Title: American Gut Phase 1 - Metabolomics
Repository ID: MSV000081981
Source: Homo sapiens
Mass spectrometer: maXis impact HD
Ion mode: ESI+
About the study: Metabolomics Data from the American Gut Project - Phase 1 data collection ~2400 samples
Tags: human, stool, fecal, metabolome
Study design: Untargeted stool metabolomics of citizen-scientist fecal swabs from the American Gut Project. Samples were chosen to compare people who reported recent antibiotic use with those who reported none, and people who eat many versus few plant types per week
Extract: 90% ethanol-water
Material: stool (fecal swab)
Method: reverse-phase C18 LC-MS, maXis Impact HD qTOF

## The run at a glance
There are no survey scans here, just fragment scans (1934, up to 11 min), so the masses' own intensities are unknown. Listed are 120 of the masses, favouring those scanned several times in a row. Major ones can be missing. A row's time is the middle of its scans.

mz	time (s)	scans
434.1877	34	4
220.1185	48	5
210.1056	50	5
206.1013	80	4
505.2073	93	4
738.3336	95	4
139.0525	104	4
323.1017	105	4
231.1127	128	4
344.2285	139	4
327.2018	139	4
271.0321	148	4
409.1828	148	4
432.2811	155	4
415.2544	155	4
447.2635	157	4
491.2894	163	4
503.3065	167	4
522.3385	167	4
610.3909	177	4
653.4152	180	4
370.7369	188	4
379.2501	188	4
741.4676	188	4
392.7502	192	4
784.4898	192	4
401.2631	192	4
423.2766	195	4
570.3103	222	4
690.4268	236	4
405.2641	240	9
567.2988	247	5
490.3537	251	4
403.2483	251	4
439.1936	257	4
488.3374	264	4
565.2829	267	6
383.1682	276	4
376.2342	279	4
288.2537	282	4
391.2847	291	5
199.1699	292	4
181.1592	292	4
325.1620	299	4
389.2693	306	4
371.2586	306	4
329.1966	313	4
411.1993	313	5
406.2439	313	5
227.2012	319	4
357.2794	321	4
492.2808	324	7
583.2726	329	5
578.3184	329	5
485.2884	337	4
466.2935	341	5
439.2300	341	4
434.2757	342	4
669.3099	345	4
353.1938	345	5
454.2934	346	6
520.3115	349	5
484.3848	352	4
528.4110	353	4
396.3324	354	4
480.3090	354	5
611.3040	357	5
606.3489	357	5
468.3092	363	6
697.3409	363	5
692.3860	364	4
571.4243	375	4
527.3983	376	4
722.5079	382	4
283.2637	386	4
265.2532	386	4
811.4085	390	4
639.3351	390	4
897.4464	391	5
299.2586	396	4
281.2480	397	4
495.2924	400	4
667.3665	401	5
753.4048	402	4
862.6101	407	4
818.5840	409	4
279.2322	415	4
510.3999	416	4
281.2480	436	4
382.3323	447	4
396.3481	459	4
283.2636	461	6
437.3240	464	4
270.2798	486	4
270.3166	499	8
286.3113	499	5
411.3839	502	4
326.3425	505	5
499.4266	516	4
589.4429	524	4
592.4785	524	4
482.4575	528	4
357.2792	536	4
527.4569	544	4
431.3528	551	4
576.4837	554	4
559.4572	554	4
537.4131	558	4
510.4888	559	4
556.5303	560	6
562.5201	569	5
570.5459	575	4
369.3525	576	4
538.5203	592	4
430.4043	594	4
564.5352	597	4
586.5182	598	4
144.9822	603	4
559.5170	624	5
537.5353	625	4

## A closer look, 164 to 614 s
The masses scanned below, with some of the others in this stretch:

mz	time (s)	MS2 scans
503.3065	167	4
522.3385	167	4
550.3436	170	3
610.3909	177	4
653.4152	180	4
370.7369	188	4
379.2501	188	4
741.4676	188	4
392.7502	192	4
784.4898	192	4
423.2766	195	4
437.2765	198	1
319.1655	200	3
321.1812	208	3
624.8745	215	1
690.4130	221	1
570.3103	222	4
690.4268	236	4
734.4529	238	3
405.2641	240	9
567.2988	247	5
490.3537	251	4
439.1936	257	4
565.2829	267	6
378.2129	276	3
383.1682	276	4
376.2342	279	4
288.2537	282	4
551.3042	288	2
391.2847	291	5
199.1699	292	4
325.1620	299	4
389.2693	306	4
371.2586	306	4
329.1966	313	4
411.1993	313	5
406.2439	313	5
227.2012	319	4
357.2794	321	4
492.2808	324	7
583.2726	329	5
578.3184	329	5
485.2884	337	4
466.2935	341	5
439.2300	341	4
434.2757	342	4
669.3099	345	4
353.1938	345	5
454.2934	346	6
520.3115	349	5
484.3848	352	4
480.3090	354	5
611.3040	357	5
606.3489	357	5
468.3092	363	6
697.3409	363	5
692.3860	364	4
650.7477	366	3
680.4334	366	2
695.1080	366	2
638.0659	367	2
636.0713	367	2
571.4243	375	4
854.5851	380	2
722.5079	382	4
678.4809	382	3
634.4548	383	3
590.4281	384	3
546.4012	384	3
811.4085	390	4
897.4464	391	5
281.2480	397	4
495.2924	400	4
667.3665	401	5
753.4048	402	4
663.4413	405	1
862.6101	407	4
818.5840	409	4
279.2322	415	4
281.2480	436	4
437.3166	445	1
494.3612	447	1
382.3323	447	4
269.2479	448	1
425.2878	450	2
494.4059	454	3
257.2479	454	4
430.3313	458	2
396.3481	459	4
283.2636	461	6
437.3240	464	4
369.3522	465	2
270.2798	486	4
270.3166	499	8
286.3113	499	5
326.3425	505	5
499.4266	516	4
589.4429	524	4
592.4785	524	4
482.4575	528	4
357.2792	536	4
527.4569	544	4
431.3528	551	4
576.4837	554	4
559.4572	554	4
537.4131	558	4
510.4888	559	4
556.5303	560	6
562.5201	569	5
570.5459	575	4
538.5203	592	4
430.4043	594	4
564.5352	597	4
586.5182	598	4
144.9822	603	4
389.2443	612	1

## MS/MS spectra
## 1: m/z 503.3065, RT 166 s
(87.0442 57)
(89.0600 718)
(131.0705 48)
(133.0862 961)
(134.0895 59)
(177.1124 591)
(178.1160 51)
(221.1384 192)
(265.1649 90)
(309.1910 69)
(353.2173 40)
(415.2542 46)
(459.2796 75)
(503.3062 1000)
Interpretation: Putatively undecaethylene glycol (C22H46O12, [M+H]+): O(CCOCCO)CCOCCOCCOCCOCCOCCOCCOCCOCCO. Class: Organic oxygen compounds / Organooxygen compounds.
Peak formulas, by exact mass: 87.0442 = C4H7O2+; 89.0600 = C4H9O2+ (piece *CCOCCO); 131.0705 = C6H11O3+; 177.1124 = C8H17O4+ (piece *CCOCCOCCOCCO); 221.1384 = C10H21O5+ (piece *CCOCCOCCOCCOCCO); 265.1649 = C12H25O6+ (piece *CCOCCOCCOCCOCCOCCO); 503.3062 = precursor

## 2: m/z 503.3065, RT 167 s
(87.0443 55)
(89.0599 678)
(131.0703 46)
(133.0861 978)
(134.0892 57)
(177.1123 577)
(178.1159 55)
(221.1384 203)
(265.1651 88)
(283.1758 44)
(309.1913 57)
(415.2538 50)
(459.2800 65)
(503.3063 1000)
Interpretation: Level 2: undecaethylene glycol | C22H46O12 | [M+H]+ | OCCOCCOCCOCCOCCOCCOCCOCCOCCOCCOCCO. Class: Organic oxygen compounds / Organooxygen compounds.
Peak formulas, by exact mass: 87.0443 = C4H7O2+; 89.0599 = C4H9O2+ (piece *CCOCCO); 131.0703 = C6H11O3+; 177.1123 = C8H17O4+ (piece *CCOCCOCCOCCO); 221.1384 = C10H21O5+ (piece *CCOCCOCCOCCOCCO); 265.1651 = C12H25O6+ (piece *CCOCCOCCOCCOCCOCCO); 283.1758 = C12H27O7+ (piece *OCCOCCOCCOCCOCCOCCO); 503.3063 = precursor

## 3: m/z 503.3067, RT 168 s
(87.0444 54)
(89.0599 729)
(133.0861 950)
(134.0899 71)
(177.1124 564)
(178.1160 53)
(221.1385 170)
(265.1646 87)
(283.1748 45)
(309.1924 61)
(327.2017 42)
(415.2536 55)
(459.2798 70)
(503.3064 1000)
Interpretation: Level 2: undecaethylene glycol | C22H46O12 | [M+H]+ | OCCOCCOCCOCCOCCOCCOCCOCCOCCOCCOCCO.
Peak formulas, by exact mass: 87.0444 = C4H7O2+; 89.0599 = C4H9O2+ (piece *CCOCCO); 177.1124 = C8H17O4+ (piece *CCOCCOCCOCCO); 221.1385 = C10H21O5+ (piece *CCOCCOCCOCCOCCO); 265.1646 = C12H25O6+ (piece *CCOCCOCCOCCOCCOCCO); 283.1748 = C12H27O7+ (piece *OCCOCCOCCOCCOCCOCCO); 327.2017 = C14H31O8+ (piece *OCCOCCOCCOCCOCCOCCOCCO); 503.3064 = precursor

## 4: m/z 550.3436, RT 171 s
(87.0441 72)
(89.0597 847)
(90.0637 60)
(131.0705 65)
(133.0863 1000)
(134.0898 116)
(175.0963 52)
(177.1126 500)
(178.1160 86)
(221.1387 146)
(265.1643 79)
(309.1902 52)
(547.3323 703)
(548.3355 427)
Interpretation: Likely formula C23H48O13 ([M+NH4]+, ion C23H52NO13+). Class: Organooxygen compounds.
Peak formulas, by exact mass: 87.0441 = C4H7O2+; 89.0597 = C4H9O2+; 131.0705 = C6H11O3+; 175.0963 = C8H15O4+; 177.1126 = C8H17O4+; 221.1387 = C10H21O5+; 265.1643 = C12H25O6+
Ranked candidates for C23H48O13 [M+NH4]+: OCCOCCOCCOCCOCCOCCOCCOCCOCCOCCOCCOCO (in silico): 0.06; OCCOCCOCCOCCOCCOCCOCCOCCOCCOCCOCC(O)CO (in silico): 0.05; other: 0.89

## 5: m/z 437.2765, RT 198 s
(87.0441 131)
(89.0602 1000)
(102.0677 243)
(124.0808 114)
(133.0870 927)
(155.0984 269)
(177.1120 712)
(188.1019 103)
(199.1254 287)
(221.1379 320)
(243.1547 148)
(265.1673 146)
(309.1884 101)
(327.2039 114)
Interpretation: Tentative composition C22H37N4O5+. Another ion of the same compound would help confirm this.
Peak formulas, by exact mass: 87.0441 = C4H7O2+; 327.2039 = C15H27N4O4+

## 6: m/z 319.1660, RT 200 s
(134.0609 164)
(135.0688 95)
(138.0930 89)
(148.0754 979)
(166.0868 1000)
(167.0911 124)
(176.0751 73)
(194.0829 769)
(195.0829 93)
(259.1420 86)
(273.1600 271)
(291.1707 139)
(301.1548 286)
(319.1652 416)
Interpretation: Likely formula C17H22N2O4 ([M+H]+, ion C17H23N2O4+).
Peak formulas, by exact mass: 134.0609 = C8H8NO+; 148.0754 = C9H10NO+; 166.0868 = C9H12NO2+; 273.1600 = C16H21N2O2+; 291.1707 = C16H23N2O3+; 301.1548 = C17H21N2O3+; 319.1652 = precursor

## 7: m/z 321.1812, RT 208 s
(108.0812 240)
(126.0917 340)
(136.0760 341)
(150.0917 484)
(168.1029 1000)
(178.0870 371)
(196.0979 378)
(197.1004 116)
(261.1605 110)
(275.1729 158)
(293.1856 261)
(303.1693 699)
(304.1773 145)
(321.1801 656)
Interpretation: Likely formula C17H24N2O4 ([M+H]+, ion C17H25N2O4+).
Peak formulas, by exact mass: 108.0812 = C7H10N+; 126.0917 = C7H12NO+; 136.0760 = C8H10NO+; 150.0917 = C9H12NO+; 168.1029 = C9H14NO2+; 178.0870 = C10H12NO2+; 196.0979 = C10H14NO3+; 261.1605 = C15H21N2O2+; 293.1856 = C16H25N2O3+; 321.1801 = precursor

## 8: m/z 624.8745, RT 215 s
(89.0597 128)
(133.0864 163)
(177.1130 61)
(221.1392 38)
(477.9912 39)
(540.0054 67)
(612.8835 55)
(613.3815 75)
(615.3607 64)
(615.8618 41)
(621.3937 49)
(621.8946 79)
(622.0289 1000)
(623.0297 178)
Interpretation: Small ions: 89.0597 C4H9O2+.

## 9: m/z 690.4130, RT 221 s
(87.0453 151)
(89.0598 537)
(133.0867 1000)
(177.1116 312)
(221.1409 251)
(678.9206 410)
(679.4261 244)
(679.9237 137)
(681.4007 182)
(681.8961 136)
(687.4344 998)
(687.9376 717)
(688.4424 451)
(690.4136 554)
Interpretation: Small ions: 89.0598 C4H9O2+.

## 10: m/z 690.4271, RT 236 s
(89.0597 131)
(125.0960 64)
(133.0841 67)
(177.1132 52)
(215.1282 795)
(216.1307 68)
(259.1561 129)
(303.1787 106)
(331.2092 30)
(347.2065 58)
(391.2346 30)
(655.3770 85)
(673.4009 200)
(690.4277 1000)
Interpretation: Likely formula C31H60O15 ([M+NH4]+, ion C31H64NO15+).
Peak formulas, by exact mass: 89.0597 = C4H9O2+; 125.0960 = C8H13O+; 177.1132 = C8H17O4+; 215.1282 = C11H19O4+; 347.2065 = C17H31O7+; 673.4009 = C31H61O15+; 690.4277 = precursor
Ranked candidates for C31H60O15 [M+NH4]+: O=C(O)CCCCCCCC(=O)OCCOCCOCCOCCOCCOCCOCCOCCOCCOCCOCCO (in silico): 0.19; other: 0.81

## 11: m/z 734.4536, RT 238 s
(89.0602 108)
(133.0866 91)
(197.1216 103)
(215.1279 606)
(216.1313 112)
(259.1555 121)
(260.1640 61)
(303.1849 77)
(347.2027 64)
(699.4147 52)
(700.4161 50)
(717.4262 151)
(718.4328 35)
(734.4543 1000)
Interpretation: Likely formula C33H64O16 ([M+NH4]+, ion C33H68NO16+).
Peak formulas, by exact mass: 89.0602 = C4H9O2+; 215.1279 = C11H19O4+; 260.1640 = C16H22NO2+; 717.4262 = C33H65O16+; 734.4543 = precursor
Ranked candidates for C33H64O16 [M+NH4]+: O=C(O)CCCCCCCC(=O)OCCOCCOCCOCCOCCOCCOCCOCCOCCOCCOCCOCCO (in silico): 0.19; other: 0.81

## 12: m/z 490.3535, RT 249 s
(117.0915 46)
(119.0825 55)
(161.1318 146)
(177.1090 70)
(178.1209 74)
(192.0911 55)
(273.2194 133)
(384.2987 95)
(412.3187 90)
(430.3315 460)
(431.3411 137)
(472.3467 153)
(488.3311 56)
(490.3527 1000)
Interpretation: Composition C29H48NO5+; not identified further. Class: Steroids and steroid derivatives.
Peak formulas, by exact mass: 117.0915 = C6H13O2+; 161.1318 = C12H17+; 430.3315 = C27H44NO3+; 431.3411 = C27H45NO3+•; 490.3527 = precursor

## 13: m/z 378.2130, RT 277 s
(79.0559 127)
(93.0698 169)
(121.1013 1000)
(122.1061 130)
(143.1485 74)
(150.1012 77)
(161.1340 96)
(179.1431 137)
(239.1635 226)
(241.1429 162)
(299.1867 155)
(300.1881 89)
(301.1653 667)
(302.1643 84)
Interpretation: Likely formula C17H28O8 ([M+NH4]+, ion C17H32NO8+). Class: Carboxylic acids and derivatives.
Peak formulas, by exact mass: 93.0698 = C7H9+; 121.1013 = C9H13+; 179.1431 = C12H19O+; 241.1429 = C13H21O4+; 299.1867 = C16H27O5+; 301.1653 = C15H25O6+
Ranked candidates for C17H28O8 [M+NH4]+: [5-acetyloxy-3,3-bis(2-acetyloxyethyl)pentyl] acetate, CC(=O)OCCC(CCOC(C)=O)(CCOC(C)=O)CCOC(C)=O: 0.14; 4,6,8-triacetyloxynonan-2-yl acetate, CC(=O)OC(C)CC(CC(CC(C)OC(C)=O)OC(C)=O)OC(C)=O: 0.11; [(2R,3R,4R,5S)-3,4,5-triacetyloxynonan-2-yl] acetate, CCCCC(OC(C)=O)C(OC(C)=O)C(OC(C)=O)C(C)OC(C)=O: 0.06; CC(=O)OCC(CCCCCC(COC(C)=O)OC(C)=O)OC(C)=O (in silico): 0.03; other: 0.66

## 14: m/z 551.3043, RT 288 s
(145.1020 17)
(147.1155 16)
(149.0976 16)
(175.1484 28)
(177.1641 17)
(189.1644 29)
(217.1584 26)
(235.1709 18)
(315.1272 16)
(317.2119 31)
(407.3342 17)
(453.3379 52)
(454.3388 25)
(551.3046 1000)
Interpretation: Likely formula C30H46O7S ([M+H]+, ion C30H47O7S+). Class: Prenol lipids.
Peak formulas, by exact mass: 145.1020 = C11H13+; 175.1484 = C13H19+; 177.1641 = C13H21+; 189.1644 = C14H21+; 217.1584 = C15H21O+; 315.1272 = C15H23O5S+; 317.2119 = C20H29O3+; 453.3379 = C30H45O3+; 551.3046 = precursor
Ranked candidates for C30H46O7S [M+H]+: CC1(C(=O)O)CCC2(C)CCC3(C)C(=CC(=O)C4C5(C)CCC(OS(=O)(=O)O)C(C)(C)C5CCC43C)C2C1 (in silico): 0.20; other: 0.80

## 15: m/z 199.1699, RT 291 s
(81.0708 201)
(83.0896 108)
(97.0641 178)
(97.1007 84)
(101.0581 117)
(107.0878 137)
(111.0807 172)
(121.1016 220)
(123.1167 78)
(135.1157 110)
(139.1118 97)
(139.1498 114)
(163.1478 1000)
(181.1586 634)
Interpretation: 5-Dodecanolide, CCCCCCCC1CCCC(=O)O1 or a close isomer (C12H22O2, [M+H]+). Class: Lactones.
Peak formulas, by exact mass: 81.0708 = C6H9+; 97.0641 = C6H9O+; 97.1007 = C7H13+; 111.0807 = C7H11O+; 121.1016 = C9H13+; 123.1167 = C9H15+; 139.1118 = C9H15O+; 163.1478 = C12H19+; 181.1586 = C12H21O+
Ranked candidates for C12H22O2 [M+H]+: 5-Dodecanolide, CCCCCCCC1CCCC(=O)O1: 0.18; 7-Hexyloxepan-2-one, CCCCCCC1CCCCC(=O)O1: 0.07; other: 0.75

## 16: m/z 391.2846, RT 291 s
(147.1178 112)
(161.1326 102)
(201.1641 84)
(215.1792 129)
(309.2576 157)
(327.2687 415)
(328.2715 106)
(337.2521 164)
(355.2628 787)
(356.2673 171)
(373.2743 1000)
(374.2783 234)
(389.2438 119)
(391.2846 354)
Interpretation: C24H38O4, [M+H]+: 12-Ketolithocholic acid or an isomer (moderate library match). CC(CCC(=O)O)C1CCC2C3CCC4CC(O)CCC4(C)C3CC(=O)C12C. (Steroids and steroid derivatives).
Peak formulas, by exact mass: 147.1178 = C11H15+; 161.1326 = C12H17+; 201.1641 = C15H21+; 215.1792 = C16H23+; 309.2576 = C23H33+; 327.2687 = C23H35O+; 337.2521 = C24H33O+; 355.2628 = C24H35O2+; 373.2743 = C24H37O3+; 391.2846 = precursor

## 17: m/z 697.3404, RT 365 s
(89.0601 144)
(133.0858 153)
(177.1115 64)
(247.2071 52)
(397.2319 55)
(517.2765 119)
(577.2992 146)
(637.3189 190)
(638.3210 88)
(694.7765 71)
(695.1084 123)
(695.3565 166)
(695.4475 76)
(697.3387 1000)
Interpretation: Tentative composition C33H54NaO14+. A better scan would help confirm this.

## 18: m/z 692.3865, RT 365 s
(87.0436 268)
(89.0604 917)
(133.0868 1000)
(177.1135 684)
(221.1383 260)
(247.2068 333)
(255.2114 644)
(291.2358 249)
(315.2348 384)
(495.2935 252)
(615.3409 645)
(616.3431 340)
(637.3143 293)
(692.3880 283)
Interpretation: Tentative composition C33H58NO14+. A better scan would help confirm this.

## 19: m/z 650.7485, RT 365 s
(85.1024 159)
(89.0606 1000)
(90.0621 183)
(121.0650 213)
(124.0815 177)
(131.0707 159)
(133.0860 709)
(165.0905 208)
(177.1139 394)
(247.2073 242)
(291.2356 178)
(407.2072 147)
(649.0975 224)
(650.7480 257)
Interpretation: Small ions: 131.0707 C6H11O3+, 121.0650 C8H9O+.

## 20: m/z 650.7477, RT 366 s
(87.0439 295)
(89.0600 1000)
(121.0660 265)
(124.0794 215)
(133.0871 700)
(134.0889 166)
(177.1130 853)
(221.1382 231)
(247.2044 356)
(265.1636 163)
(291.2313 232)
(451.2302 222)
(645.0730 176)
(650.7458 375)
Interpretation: Small ions: 89.0600 C4H9O2+, 87.0439 C4H7O2+.

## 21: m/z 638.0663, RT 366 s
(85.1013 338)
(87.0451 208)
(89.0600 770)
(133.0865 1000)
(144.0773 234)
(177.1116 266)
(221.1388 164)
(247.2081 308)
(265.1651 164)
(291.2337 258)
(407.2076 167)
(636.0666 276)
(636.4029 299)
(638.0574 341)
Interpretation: Small ions: 144.0773 C5H10N3O2+, 89.0600 C4H9O2+, 85.1013 C6H13+.

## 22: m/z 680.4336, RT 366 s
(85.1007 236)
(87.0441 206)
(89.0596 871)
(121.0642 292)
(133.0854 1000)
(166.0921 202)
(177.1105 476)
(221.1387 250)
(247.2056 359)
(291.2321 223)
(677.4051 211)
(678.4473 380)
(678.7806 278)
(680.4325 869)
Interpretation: Small ions: 89.0596 C4H9O2+, 87.0441 C4H7O2+.

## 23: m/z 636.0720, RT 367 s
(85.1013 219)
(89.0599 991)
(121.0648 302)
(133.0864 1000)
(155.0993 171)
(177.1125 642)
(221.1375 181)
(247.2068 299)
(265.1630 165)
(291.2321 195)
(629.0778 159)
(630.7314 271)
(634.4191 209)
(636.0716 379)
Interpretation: Small ions: 121.0648 C8H9O+, 89.0599 C4H9O2+, 85.1013 C6H13+.

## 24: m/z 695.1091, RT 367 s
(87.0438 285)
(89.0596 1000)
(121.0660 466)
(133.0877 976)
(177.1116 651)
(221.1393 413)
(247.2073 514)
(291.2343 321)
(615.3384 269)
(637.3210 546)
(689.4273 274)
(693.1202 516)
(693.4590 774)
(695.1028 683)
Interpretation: Small ions: 89.0596 C4H9O2+, 87.0438 C4H7O2+.

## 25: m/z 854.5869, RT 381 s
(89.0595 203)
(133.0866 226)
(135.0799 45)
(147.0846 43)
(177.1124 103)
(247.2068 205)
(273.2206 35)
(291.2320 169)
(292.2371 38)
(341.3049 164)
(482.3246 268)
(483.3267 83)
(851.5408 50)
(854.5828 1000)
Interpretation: Tentative composition C43H84NO15+. A better scan would help confirm this.
Peak formulas, by exact mass: 89.0595 = C4H9O2+; 135.0799 = C9H11O+; 177.1124 = C8H17O4+; 247.2068 = C17H27O+; 291.2320 = C19H31O2+; 341.3049 = C21H41O3+; 854.5828 = precursor

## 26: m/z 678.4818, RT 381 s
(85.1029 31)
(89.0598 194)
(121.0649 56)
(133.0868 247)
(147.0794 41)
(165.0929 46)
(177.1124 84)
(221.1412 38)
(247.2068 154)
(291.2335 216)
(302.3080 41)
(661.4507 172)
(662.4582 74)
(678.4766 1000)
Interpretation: Tentatively CCCCCCCCCc1ccc(OCCOCCOCCOCCOCCOCCOCCOCCOCCOCCO)cc1 or a related isomer (C35H64O11, [M+NH4]+).
Peak formulas, by exact mass: 89.0598 = C4H9O2+; 121.0649 = C8H9O+; 177.1124 = C8H17O4+; 221.1412 = C13H19NO2+•; 247.2068 = C17H27O+; 678.4766 = precursor
Ranked candidates for C35H64O11 [M+NH4]+: CCCCCCCCCc1ccc(OCCOCCOCCOCCOCCOCCOCCOCCOCCOCCO)cc1: 0.27; CCCCCCC(C)(C)c1ccc(OCCOCCOCCOCCOCCOCCOCCOCCOCCOCCO)cc1: 0.16; CC(C)CC(C)CC(C)c1ccc(OCCOCCOCCOCCOCCOCCOCCOCCOCCOCCO)cc1: 0.04; other: 0.53

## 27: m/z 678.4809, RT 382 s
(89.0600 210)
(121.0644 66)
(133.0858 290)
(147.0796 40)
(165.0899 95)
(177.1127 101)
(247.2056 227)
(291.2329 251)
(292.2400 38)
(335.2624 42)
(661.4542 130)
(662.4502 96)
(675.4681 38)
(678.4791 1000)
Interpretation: Tentative composition C35H68NO11+.
Peak formulas, by exact mass: 89.0600 = C4H9O2+; 121.0644 = C8H9O+; 177.1127 = C8H17O4+; 247.2056 = C17H27O+; 291.2329 = C19H31O2+; 292.2400 = C19H32O2+•; 335.2624 = C24H33N+•; 661.4542 = C35H65O11+; 662.4502 = C34H64NO11+; 678.4791 = precursor

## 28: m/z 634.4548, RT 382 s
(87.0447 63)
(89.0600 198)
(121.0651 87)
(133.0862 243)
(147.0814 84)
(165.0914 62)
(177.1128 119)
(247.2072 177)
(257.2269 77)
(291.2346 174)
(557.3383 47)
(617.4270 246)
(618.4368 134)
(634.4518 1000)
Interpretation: [M+NH4]+ of C33H60O10; best candidate, uncertain: Nonoxynol-9, CCCCCCCCCc1ccc(OCCOCCOCCOCCOCCOCCOCCOCCOCCO)cc1. Class: Phenol ethers.
Peak formulas, by exact mass: 87.0447 = C4H7O2+; 89.0600 = C4H9O2+; 121.0651 = C8H9O+; 147.0814 = C10H11O+; 165.0914 = C10H13O2+; 177.1128 = C8H17O4+; 257.2269 = C19H29+; 617.4270 = C33H61O10+; 634.4518 = precursor
Ranked candidates for C33H60O10 [M+NH4]+: Nonoxynol-9, CCCCCCCCCc1ccc(OCCOCCOCCOCCOCCOCCOCCOCCOCCO)cc1: 0.52; CCC(C)CCC(CC)c1ccc(OCCOCCOCCOCCOCCOCCOCCOCCOCCO)cc1: 0.07; CCC(C)CC(C)(CC)c1ccc(OCCOCCOCCOCCOCCOCCOCCOCCOCCO)cc1: 0.06; CCCCCCC(C)(C)c1ccc(OCCOCCOCCOCCOCCOCCOCCOCCOCCO)cc1: 0.05; other: 0.30

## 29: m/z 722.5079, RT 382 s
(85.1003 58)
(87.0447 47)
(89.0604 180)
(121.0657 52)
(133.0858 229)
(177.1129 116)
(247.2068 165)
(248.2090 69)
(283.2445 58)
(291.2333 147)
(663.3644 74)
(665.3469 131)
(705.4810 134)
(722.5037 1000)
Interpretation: [M+NH4]+ of C37H68O12; best candidate, uncertain: CCCCCCCCCc1ccc(OCCOCCOCCOCCOCCOCCOCCOCCOCCOCCOCCO)cc1. A better scan would help confirm this.
Peak formulas, by exact mass: 87.0447 = C4H7O2+; 89.0604 = C4H9O2+; 121.0657 = C8H9O+; 177.1129 = C8H17O4+; 247.2068 = C17H27O+; 291.2333 = C19H31O2+; 705.4810 = C37H69O12+; 722.5037 = precursor
Ranked candidates for C37H68O12 [M+NH4]+: CCCCCCCCCc1ccc(OCCOCCOCCOCCOCCOCCOCCOCCOCCOCCOCCO)cc1: 0.65; CCCCCCC(C)(C)c1ccc(OCCOCCOCCOCCOCCOCCOCCOCCOCCOCCOCCO)cc1: 0.04; other: 0.31

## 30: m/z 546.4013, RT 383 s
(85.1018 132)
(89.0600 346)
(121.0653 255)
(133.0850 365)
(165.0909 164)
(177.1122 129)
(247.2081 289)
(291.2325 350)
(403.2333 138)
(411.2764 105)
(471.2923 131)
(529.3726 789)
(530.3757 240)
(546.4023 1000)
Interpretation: Likely formula C29H52O8 ([M+NH4]+, ion C29H56NO8+).
Peak formulas, by exact mass: 85.1018 = C6H13+; 121.0653 = C8H9O+; 165.0909 = C10H13O2+; 291.2325 = C19H31O2+; 403.2333 = C20H35O8+; 529.3726 = C29H53O8+; 546.4023 = precursor
Ranked candidates for C29H52O8 [M+NH4]+: CCCCCCC(C)(C)c1ccc(OCCOCCOCCOCCOCCOCCOCCO)cc1: 0.21; CCCCCCCCCc1ccc(OCCOCCOCCOCCOCCOCCOCCO)cc1: 0.12; other: 0.67

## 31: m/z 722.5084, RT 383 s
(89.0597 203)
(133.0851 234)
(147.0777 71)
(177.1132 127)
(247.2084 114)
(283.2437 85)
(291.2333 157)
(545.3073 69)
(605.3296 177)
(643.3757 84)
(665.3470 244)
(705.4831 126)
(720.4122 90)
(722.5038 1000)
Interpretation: Tentative composition C37H72NO12+. A better scan would help confirm this.

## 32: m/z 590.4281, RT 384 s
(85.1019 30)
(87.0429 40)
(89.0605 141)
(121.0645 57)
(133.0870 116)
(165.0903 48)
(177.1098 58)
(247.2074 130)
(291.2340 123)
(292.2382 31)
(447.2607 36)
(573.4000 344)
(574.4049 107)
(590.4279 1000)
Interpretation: [M+NH4]+ of C31H56O9; best candidate, uncertain: CCCCCCCCCc1ccc(OCCOCCOCCOCCOCCOCCOCCOCCO)cc1. A better scan would help confirm this.
Peak formulas, by exact mass: 85.1019 = C6H13+; 121.0645 = C8H9O+; 165.0903 = C10H13O2+; 447.2607 = C22H39O9+; 573.4000 = C31H57O9+; 590.4279 = precursor
Ranked candidates for C31H56O9 [M+NH4]+: CCCCCCCCCc1ccc(OCCOCCOCCOCCOCCOCCOCCOCCO)cc1: 0.62; other: 0.38

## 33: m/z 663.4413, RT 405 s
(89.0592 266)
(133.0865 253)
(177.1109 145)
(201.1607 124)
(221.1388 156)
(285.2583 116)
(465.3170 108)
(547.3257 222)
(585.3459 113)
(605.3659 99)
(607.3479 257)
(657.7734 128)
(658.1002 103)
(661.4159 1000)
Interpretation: Unassigned.

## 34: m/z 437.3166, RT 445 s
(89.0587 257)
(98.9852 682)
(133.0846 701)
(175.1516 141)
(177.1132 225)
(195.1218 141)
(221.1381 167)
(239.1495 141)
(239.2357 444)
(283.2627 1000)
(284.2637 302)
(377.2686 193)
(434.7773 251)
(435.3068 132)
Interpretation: Tentative composition C28H41N2O2+.

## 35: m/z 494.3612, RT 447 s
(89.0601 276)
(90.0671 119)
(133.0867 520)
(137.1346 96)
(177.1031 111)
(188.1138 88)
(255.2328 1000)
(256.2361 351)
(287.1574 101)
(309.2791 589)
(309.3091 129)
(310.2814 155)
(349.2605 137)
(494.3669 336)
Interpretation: Composition C25H53NO6P+; not identified further. A better scan would help confirm this.
Peak formulas, by exact mass: 255.2328 = C16H31O2+; 309.2791 = C20H37O2+; 494.3669 = precursor

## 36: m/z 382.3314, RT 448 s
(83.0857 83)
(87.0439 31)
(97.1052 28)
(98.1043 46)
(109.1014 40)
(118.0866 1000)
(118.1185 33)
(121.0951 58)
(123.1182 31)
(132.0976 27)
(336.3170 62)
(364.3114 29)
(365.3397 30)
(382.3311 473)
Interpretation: Likely formula C23H43NO3 ([M+H]+, ion C23H44NO3+). Class: Carboxylic acids and derivatives.
Peak formulas, by exact mass: 83.0857 = C6H11+; 109.1014 = C8H13+; 118.0866 = C5H12NO2+; 382.3311 = precursor

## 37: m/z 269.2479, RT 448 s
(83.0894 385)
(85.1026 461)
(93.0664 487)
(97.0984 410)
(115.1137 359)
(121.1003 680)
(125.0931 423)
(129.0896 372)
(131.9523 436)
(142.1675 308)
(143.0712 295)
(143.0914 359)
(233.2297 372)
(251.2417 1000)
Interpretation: Tentative composition C17H33O2+. Much of the strong signal is not assigned to this ion.

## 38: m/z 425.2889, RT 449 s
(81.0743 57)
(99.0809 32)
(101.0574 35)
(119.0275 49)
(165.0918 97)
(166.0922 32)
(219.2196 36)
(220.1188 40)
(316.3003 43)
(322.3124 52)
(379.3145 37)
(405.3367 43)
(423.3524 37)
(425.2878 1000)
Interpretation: Tentative composition C22H42NaO6+. A better scan would help confirm this.

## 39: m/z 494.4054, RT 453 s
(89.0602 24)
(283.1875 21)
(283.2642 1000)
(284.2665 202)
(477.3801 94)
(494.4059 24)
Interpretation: Composition C26H56NO7+; not identified further. Much of the strong signal is not assigned to this ion.

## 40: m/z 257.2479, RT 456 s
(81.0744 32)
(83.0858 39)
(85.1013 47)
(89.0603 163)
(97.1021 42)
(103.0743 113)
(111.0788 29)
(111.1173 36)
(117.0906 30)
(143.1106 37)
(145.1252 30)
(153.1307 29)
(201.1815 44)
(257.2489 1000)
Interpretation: Composition C16H33O2+; not identified further.

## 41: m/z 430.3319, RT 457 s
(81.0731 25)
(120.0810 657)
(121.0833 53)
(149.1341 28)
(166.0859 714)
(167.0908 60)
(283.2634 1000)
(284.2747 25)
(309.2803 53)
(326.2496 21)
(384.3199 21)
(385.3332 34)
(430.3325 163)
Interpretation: Tentatively the lipid FA 18:1 amide of phenylalanine (C27H43NO3, [M+H]+).
Peak formulas, by exact mass: 120.0810 = C8H10N+; 166.0859 = C9H12NO2+; 283.2634 = C18H35O2+; 309.2803 = C20H37O2+; 430.3325 = precursor

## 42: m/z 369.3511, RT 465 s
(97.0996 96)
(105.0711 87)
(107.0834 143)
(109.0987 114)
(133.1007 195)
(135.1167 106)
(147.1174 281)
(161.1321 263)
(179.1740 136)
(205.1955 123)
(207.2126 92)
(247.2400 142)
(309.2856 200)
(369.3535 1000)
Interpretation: Tentative composition C27H45+. A better scan would help confirm this.

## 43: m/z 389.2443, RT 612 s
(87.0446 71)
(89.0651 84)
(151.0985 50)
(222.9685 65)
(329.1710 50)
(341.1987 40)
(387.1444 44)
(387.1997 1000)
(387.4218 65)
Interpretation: Small ions: 151.0985 C7H11N4+, 87.0446 C4H7O2+.

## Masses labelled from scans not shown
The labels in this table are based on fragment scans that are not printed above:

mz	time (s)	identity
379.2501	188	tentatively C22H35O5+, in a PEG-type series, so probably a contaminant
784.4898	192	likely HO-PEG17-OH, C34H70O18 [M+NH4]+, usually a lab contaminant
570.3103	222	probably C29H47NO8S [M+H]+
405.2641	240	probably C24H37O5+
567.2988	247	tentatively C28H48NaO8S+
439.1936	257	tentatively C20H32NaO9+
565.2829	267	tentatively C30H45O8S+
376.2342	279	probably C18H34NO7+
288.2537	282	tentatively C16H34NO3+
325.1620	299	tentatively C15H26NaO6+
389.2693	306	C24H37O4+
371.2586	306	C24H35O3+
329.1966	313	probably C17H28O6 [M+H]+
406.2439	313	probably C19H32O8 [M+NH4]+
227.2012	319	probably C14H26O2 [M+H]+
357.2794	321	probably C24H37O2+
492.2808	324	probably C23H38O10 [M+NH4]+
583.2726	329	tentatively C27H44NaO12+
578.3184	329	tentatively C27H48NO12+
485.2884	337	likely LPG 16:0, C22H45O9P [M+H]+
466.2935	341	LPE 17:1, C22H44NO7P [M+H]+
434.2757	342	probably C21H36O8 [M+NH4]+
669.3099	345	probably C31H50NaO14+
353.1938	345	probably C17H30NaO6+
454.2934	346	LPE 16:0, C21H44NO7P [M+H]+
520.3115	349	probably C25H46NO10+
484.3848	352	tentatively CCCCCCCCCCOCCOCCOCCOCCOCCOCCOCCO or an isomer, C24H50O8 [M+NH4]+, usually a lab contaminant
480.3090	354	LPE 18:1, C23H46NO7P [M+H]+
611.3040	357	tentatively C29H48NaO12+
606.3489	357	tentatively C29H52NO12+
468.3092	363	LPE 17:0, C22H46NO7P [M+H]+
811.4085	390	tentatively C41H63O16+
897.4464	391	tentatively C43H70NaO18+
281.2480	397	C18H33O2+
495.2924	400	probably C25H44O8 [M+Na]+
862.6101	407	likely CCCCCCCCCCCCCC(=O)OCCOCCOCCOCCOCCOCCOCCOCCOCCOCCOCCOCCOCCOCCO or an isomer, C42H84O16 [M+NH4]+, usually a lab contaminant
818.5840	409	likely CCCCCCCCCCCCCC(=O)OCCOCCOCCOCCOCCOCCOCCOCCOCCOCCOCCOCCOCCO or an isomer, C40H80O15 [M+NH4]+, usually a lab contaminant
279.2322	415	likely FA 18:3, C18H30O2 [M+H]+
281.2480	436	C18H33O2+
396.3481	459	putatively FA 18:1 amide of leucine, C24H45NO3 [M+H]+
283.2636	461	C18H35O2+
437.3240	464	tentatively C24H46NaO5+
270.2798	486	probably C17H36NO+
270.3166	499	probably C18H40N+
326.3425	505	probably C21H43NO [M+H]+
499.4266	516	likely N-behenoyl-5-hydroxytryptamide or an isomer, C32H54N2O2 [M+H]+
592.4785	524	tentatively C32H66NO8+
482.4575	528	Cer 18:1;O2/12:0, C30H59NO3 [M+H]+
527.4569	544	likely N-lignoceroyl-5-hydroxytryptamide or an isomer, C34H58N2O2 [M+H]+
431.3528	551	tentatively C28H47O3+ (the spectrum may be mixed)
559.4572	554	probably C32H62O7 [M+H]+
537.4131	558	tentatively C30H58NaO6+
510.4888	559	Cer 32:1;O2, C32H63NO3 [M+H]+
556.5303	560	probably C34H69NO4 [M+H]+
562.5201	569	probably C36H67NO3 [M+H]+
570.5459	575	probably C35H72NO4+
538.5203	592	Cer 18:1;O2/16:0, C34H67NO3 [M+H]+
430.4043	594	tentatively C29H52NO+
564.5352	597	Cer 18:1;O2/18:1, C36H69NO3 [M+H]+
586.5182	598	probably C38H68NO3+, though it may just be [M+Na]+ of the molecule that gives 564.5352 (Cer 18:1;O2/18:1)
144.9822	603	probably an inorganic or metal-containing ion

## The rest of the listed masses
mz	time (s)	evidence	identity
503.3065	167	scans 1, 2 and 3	putatively undecaethylene glycol, C22H46O12 [M+H]+, usually a lab contaminant
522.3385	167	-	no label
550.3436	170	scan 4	probably C23H48O13 [M+NH4]+, in a PEG-type series, so probably a contaminant
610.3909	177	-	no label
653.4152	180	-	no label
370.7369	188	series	probably a PEG-type polymer or detergent, in a series 44.026 Da apart in neutral mass
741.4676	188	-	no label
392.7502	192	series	probably a PEG-type polymer or detergent, in a series 44.026 Da apart in neutral mass
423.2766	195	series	probably a PEG-type polymer or detergent, in a series 44.026 Da apart in neutral mass
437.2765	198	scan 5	tentatively C22H37N4O5+
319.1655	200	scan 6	probably C17H22N2O4 [M+H]+
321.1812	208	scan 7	probably C17H24N2O4 [M+H]+
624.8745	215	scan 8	no label
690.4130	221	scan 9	no label
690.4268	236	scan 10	probably C31H60O15 [M+NH4]+, in a PEG-type series, so probably a contaminant
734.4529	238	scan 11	probably C33H64O16 [M+NH4]+, in a PEG-type series, so probably a contaminant
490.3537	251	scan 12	C29H48NO5+
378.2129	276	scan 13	probably C17H28O8 [M+NH4]+
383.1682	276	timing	probably [M+Na]+ of the molecule that gives 378.2129 (C17H28O8)
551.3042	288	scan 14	probably C30H46O7S [M+H]+
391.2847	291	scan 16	tentatively 12-Ketolithocholic acid or an isomer, C24H38O4 [M+H]+
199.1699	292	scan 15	5-Dodecanolide or an isomer, C12H22O2 [M+H]+
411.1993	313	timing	probably [M+Na]+ of the molecule that gives 406.2439 (C19H32O8)
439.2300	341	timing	probably [M+Na]+ of the molecule that gives 434.2757 (C21H36O8)
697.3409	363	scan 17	tentatively C33H54NaO14+
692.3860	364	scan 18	tentatively C33H58NO14+
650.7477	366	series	probably a PEG-type polymer or detergent, in a series 44.026 Da apart in neutral mass
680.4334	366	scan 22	no label
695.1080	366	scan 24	no label
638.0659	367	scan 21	no label
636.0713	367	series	probably a PEG-type polymer or detergent, in a series 44.026 Da apart in neutral mass
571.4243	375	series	probably a PEG-type polymer or detergent, in a series 44.026 Da apart in neutral mass
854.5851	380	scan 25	tentatively C43H84NO15+, in a PEG-type series, so probably a contaminant
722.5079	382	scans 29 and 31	tentatively CCCCCCCCCc1ccc(OCCOCCOCCOCCOCCOCCOCCOCCOCCOCCOCCO)cc1, C37H68O12 [M+NH4]+, usually a lab contaminant
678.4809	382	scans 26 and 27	tentatively CCCCCCCCCc1ccc(OCCOCCOCCOCCOCCOCCOCCOCCOCCOCCO)cc1 or an isomer, C35H64O11 [M+NH4]+, usually a lab contaminant
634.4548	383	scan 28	tentatively Nonoxynol-9, C33H60O10 [M+NH4]+, usually a lab contaminant
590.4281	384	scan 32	tentatively CCCCCCCCCc1ccc(OCCOCCOCCOCCOCCOCCOCCOCCO)cc1, C31H56O9 [M+NH4]+, usually a lab contaminant
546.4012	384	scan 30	probably C29H52O8 [M+NH4]+, in a PEG-type series, so probably a contaminant
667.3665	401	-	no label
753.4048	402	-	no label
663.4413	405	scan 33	no label
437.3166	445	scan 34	tentatively C28H41N2O2+
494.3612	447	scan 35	probably C25H53NO6P+
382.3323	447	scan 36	probably C23H43NO3 [M+H]+
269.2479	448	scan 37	tentatively C17H33O2+ (the spectrum may be mixed)
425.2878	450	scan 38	tentatively C22H42NaO6+
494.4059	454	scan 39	probably C26H56NO7+ (the spectrum may be mixed)
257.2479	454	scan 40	probably C16H33O2+
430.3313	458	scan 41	tentatively FA 18:1 amide of phenylalanine, C27H43NO3 [M+H]+
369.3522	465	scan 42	tentatively C27H45+
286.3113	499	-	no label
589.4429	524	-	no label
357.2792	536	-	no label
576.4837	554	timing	probably [M+NH4]+ of the molecule that gives 559.4572 (C32H62O7)
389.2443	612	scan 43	no label

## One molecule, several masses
- At 276 s, 2 masses probably come from one molecule, C17H28O8: 378.2129 [M+NH4]+ and 383.1682 [M+Na]+.
- At 313 s, 2 masses probably come from one molecule, C19H32O8: 406.2439 [M+NH4]+ and 411.1993 [M+Na]+.
- At 342 s, 2 masses probably come from one molecule, C21H36O8: 434.2757 [M+NH4]+ and 439.2300 [M+Na]+.
- At 554 s, 2 masses probably come from one molecule, C32H62O7: 559.4572 [M+H]+ and 576.4837 [M+NH4]+.